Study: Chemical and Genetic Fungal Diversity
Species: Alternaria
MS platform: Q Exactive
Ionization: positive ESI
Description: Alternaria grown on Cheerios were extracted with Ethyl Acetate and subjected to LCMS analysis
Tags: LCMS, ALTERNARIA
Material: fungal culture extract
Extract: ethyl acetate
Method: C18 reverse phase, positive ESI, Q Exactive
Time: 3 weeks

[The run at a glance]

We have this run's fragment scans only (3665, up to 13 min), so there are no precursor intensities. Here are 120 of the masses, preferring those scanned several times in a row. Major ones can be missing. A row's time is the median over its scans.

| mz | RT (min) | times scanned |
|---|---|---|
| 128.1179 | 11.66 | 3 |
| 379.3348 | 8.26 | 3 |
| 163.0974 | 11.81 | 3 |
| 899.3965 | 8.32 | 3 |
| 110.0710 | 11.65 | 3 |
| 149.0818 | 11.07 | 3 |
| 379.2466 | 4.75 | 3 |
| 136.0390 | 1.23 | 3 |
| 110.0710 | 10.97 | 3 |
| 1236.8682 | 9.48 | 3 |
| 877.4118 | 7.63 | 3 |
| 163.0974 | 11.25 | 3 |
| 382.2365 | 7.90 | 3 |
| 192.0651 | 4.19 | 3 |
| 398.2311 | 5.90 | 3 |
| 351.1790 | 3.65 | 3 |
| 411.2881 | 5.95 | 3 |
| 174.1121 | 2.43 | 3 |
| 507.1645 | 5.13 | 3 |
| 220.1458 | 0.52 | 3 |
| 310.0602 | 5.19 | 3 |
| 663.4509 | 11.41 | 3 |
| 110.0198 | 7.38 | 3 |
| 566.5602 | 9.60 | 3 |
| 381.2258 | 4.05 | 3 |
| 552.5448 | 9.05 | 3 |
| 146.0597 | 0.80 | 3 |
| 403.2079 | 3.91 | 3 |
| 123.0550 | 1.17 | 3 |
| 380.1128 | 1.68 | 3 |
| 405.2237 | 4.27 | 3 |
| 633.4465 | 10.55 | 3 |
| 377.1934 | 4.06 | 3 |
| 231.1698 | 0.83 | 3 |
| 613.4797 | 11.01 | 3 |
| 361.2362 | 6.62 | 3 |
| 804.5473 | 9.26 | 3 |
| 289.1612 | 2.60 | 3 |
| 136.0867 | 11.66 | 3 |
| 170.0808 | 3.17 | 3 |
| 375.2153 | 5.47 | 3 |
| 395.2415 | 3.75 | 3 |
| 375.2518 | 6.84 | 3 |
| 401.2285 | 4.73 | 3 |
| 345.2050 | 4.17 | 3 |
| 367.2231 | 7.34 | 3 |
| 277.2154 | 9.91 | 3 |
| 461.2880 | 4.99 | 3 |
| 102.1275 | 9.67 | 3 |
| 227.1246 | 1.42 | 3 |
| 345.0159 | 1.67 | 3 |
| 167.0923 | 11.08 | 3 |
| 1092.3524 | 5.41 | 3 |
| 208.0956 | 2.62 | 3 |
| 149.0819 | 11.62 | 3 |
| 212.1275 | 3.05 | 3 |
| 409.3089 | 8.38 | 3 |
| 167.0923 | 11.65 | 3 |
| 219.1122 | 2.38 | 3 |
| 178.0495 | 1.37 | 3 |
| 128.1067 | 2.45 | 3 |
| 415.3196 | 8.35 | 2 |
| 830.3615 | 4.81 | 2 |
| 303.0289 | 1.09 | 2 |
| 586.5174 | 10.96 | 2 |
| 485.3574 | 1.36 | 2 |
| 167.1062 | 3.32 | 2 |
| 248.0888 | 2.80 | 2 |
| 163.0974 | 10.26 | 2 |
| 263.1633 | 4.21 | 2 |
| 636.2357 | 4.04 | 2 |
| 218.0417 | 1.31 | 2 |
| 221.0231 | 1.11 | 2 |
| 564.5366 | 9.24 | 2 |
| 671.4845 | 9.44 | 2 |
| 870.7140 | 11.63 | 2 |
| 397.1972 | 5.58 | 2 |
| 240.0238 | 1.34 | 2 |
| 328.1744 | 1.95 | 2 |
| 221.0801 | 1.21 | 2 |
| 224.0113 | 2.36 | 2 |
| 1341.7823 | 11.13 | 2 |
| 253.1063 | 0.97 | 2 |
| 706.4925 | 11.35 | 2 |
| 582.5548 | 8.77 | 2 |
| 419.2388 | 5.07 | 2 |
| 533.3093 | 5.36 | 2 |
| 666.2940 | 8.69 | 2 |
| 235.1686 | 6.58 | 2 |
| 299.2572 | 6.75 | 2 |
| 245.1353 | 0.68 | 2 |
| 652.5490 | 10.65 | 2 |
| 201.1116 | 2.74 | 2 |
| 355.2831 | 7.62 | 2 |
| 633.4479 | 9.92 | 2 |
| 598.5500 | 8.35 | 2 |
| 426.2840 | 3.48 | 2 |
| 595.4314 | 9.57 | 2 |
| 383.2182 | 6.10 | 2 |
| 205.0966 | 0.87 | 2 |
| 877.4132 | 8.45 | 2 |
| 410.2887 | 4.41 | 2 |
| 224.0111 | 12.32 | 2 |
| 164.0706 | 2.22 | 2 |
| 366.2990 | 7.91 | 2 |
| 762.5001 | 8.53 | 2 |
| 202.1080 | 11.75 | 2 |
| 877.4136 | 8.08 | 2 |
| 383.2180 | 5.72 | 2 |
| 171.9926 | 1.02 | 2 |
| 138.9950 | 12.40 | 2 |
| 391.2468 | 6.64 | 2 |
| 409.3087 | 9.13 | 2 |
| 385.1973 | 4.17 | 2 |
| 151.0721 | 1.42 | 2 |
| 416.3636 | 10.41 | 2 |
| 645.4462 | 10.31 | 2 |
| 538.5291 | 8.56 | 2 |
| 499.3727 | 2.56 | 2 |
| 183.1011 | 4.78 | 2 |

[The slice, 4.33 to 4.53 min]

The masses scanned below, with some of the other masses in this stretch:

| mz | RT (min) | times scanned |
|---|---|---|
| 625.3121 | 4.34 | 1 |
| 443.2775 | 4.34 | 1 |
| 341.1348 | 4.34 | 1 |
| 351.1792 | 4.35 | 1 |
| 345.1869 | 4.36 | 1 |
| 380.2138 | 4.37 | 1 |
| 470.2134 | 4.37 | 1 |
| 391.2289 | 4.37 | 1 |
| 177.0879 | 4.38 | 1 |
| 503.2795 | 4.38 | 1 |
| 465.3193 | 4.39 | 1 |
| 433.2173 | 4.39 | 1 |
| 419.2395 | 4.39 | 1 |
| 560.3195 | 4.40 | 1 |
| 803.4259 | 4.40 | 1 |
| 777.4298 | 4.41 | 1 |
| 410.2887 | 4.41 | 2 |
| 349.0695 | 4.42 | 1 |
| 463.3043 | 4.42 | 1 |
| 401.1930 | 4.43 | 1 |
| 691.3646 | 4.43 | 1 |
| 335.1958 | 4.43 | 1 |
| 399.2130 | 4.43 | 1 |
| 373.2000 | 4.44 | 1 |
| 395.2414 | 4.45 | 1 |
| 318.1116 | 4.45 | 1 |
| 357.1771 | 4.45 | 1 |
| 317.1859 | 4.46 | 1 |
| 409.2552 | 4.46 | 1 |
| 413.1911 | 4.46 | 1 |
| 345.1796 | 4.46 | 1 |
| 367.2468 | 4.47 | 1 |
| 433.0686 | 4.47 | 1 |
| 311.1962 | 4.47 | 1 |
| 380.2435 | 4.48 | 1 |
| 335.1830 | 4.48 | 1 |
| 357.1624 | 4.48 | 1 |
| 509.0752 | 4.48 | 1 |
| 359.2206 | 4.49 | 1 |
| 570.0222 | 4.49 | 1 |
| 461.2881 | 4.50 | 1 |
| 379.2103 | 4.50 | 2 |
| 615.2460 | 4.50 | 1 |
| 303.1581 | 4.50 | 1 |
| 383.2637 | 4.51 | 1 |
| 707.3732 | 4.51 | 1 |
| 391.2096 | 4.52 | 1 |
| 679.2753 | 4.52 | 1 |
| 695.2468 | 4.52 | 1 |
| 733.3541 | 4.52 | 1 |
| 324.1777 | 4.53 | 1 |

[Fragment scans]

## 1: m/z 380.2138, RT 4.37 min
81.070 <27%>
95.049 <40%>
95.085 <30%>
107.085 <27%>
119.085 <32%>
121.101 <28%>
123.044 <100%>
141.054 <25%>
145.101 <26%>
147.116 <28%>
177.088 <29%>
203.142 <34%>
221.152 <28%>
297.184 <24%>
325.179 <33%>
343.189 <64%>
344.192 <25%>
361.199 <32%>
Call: C21H31O6+; most likely C21H30O6 as [M+H]+. No structure assigned. What was isolated is the M+1 isotope of that ion.

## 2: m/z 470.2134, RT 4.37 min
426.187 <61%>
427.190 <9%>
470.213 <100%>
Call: C24H33NNaO7+; most likely C24H33NO7 as [M+Na]+. No structure assigned.
Fragment ions: 470.213 C24H33NNaO7+ (precursor); 426.187 C22H29NNaO6+

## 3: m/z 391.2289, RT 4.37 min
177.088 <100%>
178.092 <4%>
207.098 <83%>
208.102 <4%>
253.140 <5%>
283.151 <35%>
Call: [M+H]+ of Hexa(methoxymethyl)melamine (C15H30N6O6); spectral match. COCN(COC)c1nc(N(COC)COC)nc(N(COC)COC)n1. Belongs to Organic nitrogen compounds / Organonitrogen compounds.
Fragment ions: 207.098 C8H11N6O+; 177.088 C7H9N6+

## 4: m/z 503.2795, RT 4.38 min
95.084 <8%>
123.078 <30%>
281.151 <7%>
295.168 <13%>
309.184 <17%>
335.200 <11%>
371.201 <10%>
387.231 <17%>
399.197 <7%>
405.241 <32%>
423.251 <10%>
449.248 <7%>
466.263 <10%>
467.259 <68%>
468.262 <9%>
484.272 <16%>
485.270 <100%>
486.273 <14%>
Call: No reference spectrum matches. Formula: undetermined. Precursor loses H2O to 485.270, 2 H2O to 467.259.

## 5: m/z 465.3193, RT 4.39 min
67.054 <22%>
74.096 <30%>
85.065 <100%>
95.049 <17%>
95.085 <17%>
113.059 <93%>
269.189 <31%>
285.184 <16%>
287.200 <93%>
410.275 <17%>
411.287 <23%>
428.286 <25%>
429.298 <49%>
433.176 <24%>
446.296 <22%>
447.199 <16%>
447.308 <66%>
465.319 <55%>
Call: The ion is C27H45O6+. Likely class: Steroids and steroid derivatives.
Fragment ions: 465.319 C27H45O6+ (precursor); 447.308 C27H43O5+; 429.298 C27H41O4+; 287.200 C19H27O2+; 113.059 C6H9O2+; 95.085 C7H11+; 95.049 C6H7O+; 85.065 C5H9O+; 67.054 C5H7+

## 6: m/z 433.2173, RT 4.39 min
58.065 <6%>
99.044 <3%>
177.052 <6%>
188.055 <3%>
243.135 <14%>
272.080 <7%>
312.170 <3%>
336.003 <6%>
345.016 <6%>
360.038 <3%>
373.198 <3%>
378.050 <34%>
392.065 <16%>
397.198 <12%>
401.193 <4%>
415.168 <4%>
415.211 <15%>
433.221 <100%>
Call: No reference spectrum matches. Formula: undetermined. By mass alone: 99.044 C5H7O2+, 58.065 C3H8N+.

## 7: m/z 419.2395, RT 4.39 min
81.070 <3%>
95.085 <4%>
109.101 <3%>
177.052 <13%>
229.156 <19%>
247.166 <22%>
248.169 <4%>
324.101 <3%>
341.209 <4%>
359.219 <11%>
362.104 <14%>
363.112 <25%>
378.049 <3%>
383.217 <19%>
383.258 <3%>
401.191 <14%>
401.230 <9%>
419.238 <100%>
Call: C22H36NaO6+; most likely C22H36O6 as [M+Na]+. No structure assigned.
Fragment ions: 419.238 C22H36NaO6+ (precursor); 401.230 C22H34NaO5+; 359.219 C20H32NaO4+; 341.209 C22H29O3+; 247.166 C14H24NaO2+; 229.156 C14H22NaO+; 177.052 C8H10NaO3+; 109.101 C8H13+; 95.085 C7H11+; 81.070 C6H9+

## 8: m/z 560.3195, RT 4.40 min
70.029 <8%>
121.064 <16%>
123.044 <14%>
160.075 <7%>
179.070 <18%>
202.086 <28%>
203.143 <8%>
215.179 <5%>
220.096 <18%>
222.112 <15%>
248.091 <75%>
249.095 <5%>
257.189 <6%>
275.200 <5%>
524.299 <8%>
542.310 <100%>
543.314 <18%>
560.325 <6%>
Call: C31H46NO8+; most likely C31H45NO8 as [M+H]+. No structure assigned.
Fragment ions: 560.325 C31H46NO8+ (precursor); 542.310 C31H44NO7+; 524.299 C31H42NO6+; 275.200 C18H27O2+; 257.189 C18H25O+; 248.091 C13H14NO4+; 222.112 C12H16NO3+; 220.096 C12H14NO3+; 215.179 C16H23+; 203.143 C14H19O+; 202.086 C12H12NO2+; 179.070 C10H11O3+; 160.075 C10H10NO+; 123.044 C7H7O2+; 121.064 C8H9O+; 70.029 C3H4NO+

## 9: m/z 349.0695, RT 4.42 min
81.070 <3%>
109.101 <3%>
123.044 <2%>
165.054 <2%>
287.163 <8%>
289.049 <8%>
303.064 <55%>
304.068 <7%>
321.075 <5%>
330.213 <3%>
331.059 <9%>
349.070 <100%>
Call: The ion is C20H13O6+.
Fragment ions: 349.070 C20H13O6+ (precursor); 331.059 C20H11O5+; 321.075 C19H13O5+; 303.064 C19H11O4+

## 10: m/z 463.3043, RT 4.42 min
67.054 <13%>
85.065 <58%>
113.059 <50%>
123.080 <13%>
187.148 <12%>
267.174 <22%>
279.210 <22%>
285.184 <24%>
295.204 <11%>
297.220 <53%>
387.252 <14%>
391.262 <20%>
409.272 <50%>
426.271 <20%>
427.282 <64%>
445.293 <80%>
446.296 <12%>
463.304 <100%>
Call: The ion is C27H43O6+. Likely class: Steroids and steroid derivatives.
Fragment ions: 463.304 C27H43O6+ (precursor); 445.293 C27H41O5+; 427.282 C27H39O4+; 409.272 C27H37O3+; 391.262 C27H35O2+; 387.252 C24H35O4+; 297.220 C21H29O+; 285.184 C19H25O2+; 187.148 C14H19+; 123.080 C8H11O+; 113.059 C6H9O2+; 85.065 C5H9O+; 67.054 C5H7+

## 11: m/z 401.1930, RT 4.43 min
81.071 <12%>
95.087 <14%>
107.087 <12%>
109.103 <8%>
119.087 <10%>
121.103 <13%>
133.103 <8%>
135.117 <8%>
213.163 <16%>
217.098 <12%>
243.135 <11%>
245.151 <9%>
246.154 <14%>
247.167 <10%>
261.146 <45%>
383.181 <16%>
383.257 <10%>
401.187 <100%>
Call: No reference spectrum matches. Formula: undetermined. By mass alone: 135.117 C10H15+.

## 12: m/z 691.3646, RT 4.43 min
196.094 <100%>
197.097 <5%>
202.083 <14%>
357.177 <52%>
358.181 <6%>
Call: Tentative composition C36H52N4NaO8+. Likely class: Carboxylic acids and derivatives.
Fragment ions: 357.177 C18H26N2NaO4+; 202.083 C10H13NNaO2+; 196.094 C8H15NNaO3+

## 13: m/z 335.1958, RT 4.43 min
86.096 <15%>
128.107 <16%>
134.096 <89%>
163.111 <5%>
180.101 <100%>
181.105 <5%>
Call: C18H27N2O4+; most likely C18H26N2O4 as [M+H]+. No structure assigned. Likely class: Carboxylic acids and derivatives.
Chance of each structure for C18H26N2O4 [M+H]+: Simplicilliumtide H, CCC(C)C(NC(C)=O)C(=O)N(C)C(Cc1ccccc1)C(=O)O, p=0.24; CC(=O)NC(CC(C)C)C(=O)N(C)C(Cc1ccccc1)C(=O)O (in silico), p=0.06; not listed, p=0.70
Fragment ions: 180.101 C10H14NO2+; 163.111 C11H15O+; 134.096 C9H12N+; 128.107 C7H14NO+; 86.096 C5H12N+

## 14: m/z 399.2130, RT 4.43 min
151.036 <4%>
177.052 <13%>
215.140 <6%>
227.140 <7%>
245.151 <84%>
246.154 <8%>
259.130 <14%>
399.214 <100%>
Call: C22H32NaO5+; most likely C22H32O5 as [M+Na]+. No structure assigned.
Fragment ions: 399.214 C22H32NaO5+ (precursor); 259.130 C14H20NaO3+; 245.151 C14H22NaO2+; 227.140 C14H20NaO+; 215.140 C13H20NaO+; 177.052 C8H10NaO3+; 151.036 C6H8NaO3+

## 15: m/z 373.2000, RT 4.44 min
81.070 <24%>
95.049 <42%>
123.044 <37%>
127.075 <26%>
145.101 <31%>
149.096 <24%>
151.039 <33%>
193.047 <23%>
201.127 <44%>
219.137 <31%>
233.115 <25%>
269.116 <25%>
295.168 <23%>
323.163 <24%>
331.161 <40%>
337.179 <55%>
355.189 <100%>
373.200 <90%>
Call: The ion is C22H29O5+.
Fragment ions: 373.200 C22H29O5+ (precursor); 355.189 C22H27O4+; 337.179 C22H25O3+; 323.163 C21H23O3+; 295.168 C20H23O2+; 269.116 C17H17O3+; 219.137 C14H19O2+; 201.127 C14H17O+; 151.039 C8H7O3+; 149.096 C10H13O+; 145.101 C11H13+; 127.075 C7H11O2+; 123.044 C7H7O2+; 95.049 C6H7O+; 81.070 C6H9+

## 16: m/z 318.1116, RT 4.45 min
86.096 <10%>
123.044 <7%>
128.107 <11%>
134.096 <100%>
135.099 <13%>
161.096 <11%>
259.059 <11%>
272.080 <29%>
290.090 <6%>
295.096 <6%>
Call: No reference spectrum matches. Formula candidates: C20H16NO3+ 0.46. By mass alone: 134.096 C9H12N+, 128.107 C7H14NO+, 123.044 C7H7O2+, 86.096 C5H12N+.

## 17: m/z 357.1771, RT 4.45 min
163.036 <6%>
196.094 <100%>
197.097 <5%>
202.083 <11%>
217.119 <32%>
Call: Appears at about the same time as scan 13, and together they fit one molecule, C18H26N2O4, as [M+H]+ there and [M+Na]+ here. So this ion is probably C18H26N2NaO4+.
Chance of each structure for C18H26N2O4 [M+Na]+: Simplicilliumtide H, CCC(C)C(NC(C)=O)C(=O)N(C)C(Cc1ccccc1)C(=O)O, p=0.28; CC(=O)NC(CC(C)C)C(=O)N(C)C(Cc1ccccc1)C(=O)O (in silico), p=0.10; CC(NC(=O)C(C)(C)C)C(=O)N(C)C(Cc1ccccc1)C(=O)O, p=0.06; not listed, p=0.56
Fragment ions: 217.119 C12H18NaO2+; 202.083 C10H13NNaO2+; 196.094 C8H15NNaO3+; 163.036 C7H8NaO3+

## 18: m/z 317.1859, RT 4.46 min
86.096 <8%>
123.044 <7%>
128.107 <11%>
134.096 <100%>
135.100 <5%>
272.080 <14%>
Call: Comes out with scan 13, and together they fit one molecule, C18H26N2O4, as [M+H]+ there and [M+H-H2O]+ here. That would make the ion C18H25N2O3+.
Chance of each structure for C18H26N2O4 [M+H-H2O]+: Simplicilliumtide H, CCC(C)C(NC(C)=O)C(=O)N(C)C(Cc1ccccc1)C(=O)O, p=0.34; CC(=O)NC(CC(C)C)C(=O)N(C)C(Cc1ccccc1)C(=O)O (in silico), p=0.06; not listed, p=0.60
Fragment ions: 134.096 C9H12N+; 128.107 C7H14NO+; 123.044 C7H7O2+; 86.096 C5H12N+

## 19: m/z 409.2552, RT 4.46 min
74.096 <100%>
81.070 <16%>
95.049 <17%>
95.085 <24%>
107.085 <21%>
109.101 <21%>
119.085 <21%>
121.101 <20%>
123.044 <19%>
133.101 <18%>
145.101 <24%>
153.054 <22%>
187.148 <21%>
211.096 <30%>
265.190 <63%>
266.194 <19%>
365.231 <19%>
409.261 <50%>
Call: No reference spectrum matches. Formula: undetermined. By mass alone: 153.054 C8H9O3+, 145.101 C11H13+, 133.101 C10H13+, 123.044 C7H7O2+, 119.085 C9H11+, 109.101 C8H13+, 107.085 C8H11+, 95.085 C7H11+, 95.049 C6H7O+, 81.070 C6H9+, 74.096 C4H12N+.

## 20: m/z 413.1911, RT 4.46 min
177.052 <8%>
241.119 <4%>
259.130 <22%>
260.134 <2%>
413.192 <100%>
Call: C22H30NaO6+; most likely C22H30O6 as [M+Na]+. No structure assigned.
Fragment ions: 413.192 C22H30NaO6+ (precursor); 259.130 C14H20NaO3+; 241.119 C14H18NaO2+; 177.052 C8H10NaO3+

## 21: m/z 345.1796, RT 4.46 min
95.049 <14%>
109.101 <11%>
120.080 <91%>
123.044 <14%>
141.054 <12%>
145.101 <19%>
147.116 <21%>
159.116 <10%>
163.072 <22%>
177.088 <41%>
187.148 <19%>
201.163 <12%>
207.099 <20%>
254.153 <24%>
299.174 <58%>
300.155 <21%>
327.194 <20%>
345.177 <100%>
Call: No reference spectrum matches. Formula: undetermined. Precursor loses CH2O2 to 299.174. By mass alone: 159.116 C12H15+, 147.116 C11H15+, 145.101 C11H13+, 141.054 C7H9O3+, 123.044 C7H7O2+, 120.080 C8H10N+, 109.101 C8H13+, 95.049 C6H7O+.

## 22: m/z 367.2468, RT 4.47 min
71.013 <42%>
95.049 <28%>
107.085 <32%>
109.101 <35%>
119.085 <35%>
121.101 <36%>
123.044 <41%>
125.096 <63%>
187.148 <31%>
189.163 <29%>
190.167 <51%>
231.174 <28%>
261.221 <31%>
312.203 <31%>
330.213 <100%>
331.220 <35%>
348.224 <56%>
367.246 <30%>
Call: C21H35O5+; most likely C21H34O5 as [M+H]+. No structure assigned.
Fragment ions: 367.246 C21H35O5+ (precursor); 261.221 C18H29O+; 231.174 C16H23O+; 189.163 C14H21+; 187.148 C14H19+; 125.096 C8H13O+; 123.044 C7H7O2+; 119.085 C9H11+; 109.101 C8H13+; 107.085 C8H11+; 95.049 C6H7O+; 71.013 C3H3O2+

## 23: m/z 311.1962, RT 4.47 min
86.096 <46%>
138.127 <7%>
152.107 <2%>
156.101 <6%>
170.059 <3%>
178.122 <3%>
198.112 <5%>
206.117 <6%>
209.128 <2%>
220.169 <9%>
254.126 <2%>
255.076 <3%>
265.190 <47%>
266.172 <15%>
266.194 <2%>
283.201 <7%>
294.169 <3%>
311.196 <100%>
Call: C16H27N2O4+; most likely C16H26N2O4 as [M+H]+. No structure assigned. This scan alone may not settle the call.
Fragment ions: 311.196 C16H27N2O4+ (precursor); 294.169 C16H24NO4+; 283.201 C15H27N2O3+; 265.190 C15H25N2O2+; 220.169 C14H22NO+; 209.128 C11H17N2O2+; 206.117 C12H16NO2+; 198.112 C10H16NO3+; 178.122 C11H16NO+; 170.059 C11H8NO+; 156.101 C8H14NO2+; 152.107 C9H14NO+; 138.127 C9H16N+; 86.096 C5H12N+

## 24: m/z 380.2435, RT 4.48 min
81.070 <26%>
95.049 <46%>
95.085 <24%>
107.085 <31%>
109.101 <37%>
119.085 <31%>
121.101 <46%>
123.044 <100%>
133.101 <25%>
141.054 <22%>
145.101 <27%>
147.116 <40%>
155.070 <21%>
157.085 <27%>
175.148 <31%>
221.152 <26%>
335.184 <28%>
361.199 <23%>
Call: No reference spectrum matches. Formula: undetermined. By mass alone: 157.085 C8H13O3+, 155.070 C8H11O3+, 147.116 C11H15+, 145.101 C11H13+, 141.054 C7H9O3+, 133.101 C10H13+, 123.044 C7H7O2+, 119.085 C9H11+, 109.101 C8H13+, 107.085 C8H11+, 95.085 C7H11+, 95.049 C6H7O+, 81.070 C6H9+.

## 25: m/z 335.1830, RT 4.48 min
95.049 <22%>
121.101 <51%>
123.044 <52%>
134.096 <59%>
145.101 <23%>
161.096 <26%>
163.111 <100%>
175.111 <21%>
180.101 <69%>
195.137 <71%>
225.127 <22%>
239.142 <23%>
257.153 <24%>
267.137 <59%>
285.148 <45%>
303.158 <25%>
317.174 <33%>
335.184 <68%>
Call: C19H27O5+; most likely C19H26O5 as [M+H]+. No structure assigned.
Chance of each structure for C19H26O5 [M+H]+: Methyl nortricycloalternarate, COC(=O)CCC(C)C1=CCC2(C)OC3=C(CC12)C(=O)CCC3O, p=0.18; COC(=O)CCC(C)C1=CCC2(C)OC3=C(CC12)C(=O)C(O)CC3 (in silico), p=0.03; not listed, p=0.79
Fragment ions: 335.184 C19H27O5+ (precursor); 317.174 C19H25O4+; 303.158 C18H23O4+; 285.148 C18H21O3+; 267.137 C18H19O2+; 257.153 C17H21O2+; 239.142 C17H19O+; 225.127 C16H17O+; 195.137 C12H19O2+; 175.111 C12H15O+; 163.111 C11H15O+; 161.096 C11H13O+; 145.101 C11H13+; 123.044 C7H7O2+; 95.049 C6H7O+

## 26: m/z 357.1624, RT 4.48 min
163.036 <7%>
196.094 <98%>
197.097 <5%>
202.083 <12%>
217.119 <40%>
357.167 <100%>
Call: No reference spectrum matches. Formula candidates: C14H26N2NaO7+ 0.09.

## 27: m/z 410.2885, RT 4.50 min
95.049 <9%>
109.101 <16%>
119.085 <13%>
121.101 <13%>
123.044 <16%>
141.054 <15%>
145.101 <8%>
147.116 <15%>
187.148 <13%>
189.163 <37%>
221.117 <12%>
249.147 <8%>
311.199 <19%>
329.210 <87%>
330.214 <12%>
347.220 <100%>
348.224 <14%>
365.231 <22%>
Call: C23H40NO5+; most likely C23H36O5 as [M+NH4]+. No structure assigned. Likely class: Prenol lipids.
Fragment ions: 365.231 C21H33O5+; 347.220 C21H31O4+; 329.210 C21H29O3+; 311.199 C21H27O2+; 249.147 C15H21O3+; 221.117 C13H17O3+; 189.163 C14H21+; 187.148 C14H19+; 147.116 C11H15+; 145.101 C11H13+; 141.054 C7H9O3+; 123.044 C7H7O2+; 119.085 C9H11+; 109.101 C8H13+; 95.049 C6H7O+

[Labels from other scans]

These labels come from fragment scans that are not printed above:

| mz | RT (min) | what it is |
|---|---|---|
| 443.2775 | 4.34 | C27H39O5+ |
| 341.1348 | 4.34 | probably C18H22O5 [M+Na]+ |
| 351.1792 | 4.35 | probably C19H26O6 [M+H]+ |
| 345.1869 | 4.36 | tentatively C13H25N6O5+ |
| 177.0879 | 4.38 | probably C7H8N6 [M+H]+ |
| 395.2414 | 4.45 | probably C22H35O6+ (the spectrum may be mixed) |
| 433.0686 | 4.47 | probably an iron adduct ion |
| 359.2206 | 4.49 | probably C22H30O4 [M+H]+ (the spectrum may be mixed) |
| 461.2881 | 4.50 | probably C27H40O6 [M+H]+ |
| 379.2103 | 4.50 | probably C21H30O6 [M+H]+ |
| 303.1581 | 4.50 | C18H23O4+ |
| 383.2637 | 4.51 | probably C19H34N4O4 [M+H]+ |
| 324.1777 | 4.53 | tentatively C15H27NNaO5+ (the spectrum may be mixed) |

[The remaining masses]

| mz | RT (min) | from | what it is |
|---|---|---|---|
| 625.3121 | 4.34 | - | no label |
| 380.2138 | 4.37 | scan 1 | perhaps an isotope peak of C21H31O6+ |
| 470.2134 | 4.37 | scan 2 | probably C24H33NO7 [M+Na]+ |
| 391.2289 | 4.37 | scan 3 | putatively Hexa(methoxymethyl)melamine, C15H30N6O6 [M+H]+, usually a lab contaminant |
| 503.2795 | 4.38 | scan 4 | no label |
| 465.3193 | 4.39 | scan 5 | C27H45O6+ |
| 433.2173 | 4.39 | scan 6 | no label |
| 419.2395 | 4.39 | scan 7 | probably C22H36O6 [M+Na]+ |
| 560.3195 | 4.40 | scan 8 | probably C31H45NO8 [M+H]+ |
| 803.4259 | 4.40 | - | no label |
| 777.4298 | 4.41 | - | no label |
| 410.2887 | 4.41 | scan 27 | probably C23H36O5 [M+NH4]+ |
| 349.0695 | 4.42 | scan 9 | C20H13O6+ |
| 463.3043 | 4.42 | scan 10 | C27H43O6+ |
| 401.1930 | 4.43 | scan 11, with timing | probably [M+Na]+ of the molecule that gives 379.2103 (C21H30O6) |
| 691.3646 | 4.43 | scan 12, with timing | probably [2M+Na]+ of the molecule that gives 335.1958 (C18H26N2O4) |
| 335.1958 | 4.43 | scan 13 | probably C18H26N2O4 [M+H]+ |
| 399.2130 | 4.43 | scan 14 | probably C22H32O5 [M+Na]+ |
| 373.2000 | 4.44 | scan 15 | C22H29O5+ |
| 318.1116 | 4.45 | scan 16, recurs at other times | no label (perhaps background, or a peak's tail) |
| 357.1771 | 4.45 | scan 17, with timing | probably [M+Na]+ of the molecule that gives 335.1958 (C18H26N2O4) |
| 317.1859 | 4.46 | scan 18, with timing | probably [M+H-H2O]+ of the molecule that gives 335.1958 (C18H26N2O4) |
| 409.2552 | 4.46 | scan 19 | no label |
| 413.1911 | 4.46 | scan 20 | probably C22H30O6 [M+Na]+ |
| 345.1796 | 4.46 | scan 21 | no label |
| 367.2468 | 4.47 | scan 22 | probably C21H34O5 [M+H]+ |
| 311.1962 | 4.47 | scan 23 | probably C16H26N2O4 [M+H]+ |
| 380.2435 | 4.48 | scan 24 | no label |
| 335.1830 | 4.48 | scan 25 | probably C19H26O5 [M+H]+ |
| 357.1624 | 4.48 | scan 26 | no label |
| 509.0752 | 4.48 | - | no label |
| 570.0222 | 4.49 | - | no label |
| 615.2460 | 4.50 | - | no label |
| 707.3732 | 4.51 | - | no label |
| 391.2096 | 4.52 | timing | probably [M+H]+ of the molecule that gives 413.1911 (C22H30O6) |
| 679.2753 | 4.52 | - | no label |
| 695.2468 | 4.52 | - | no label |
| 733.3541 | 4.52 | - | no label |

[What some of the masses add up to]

- At 4.43 min, 4 masses probably come from one molecule, C18H26N2O4: 335.1958 [M+H]+, 357.1771 [M+Na]+, 317.1859 [M+H-H2O]+ and 691.3646 [2M+Na]+.
- At 4.46 min, 2 masses probably come from one molecule, C22H30O6: 413.1911 [M+Na]+ and 391.2096 [M+H]+.
- At 4.50 min, 2 masses probably come from one molecule, C21H30O6: 379.2103 [M+H]+ and 401.1930 [M+Na]+.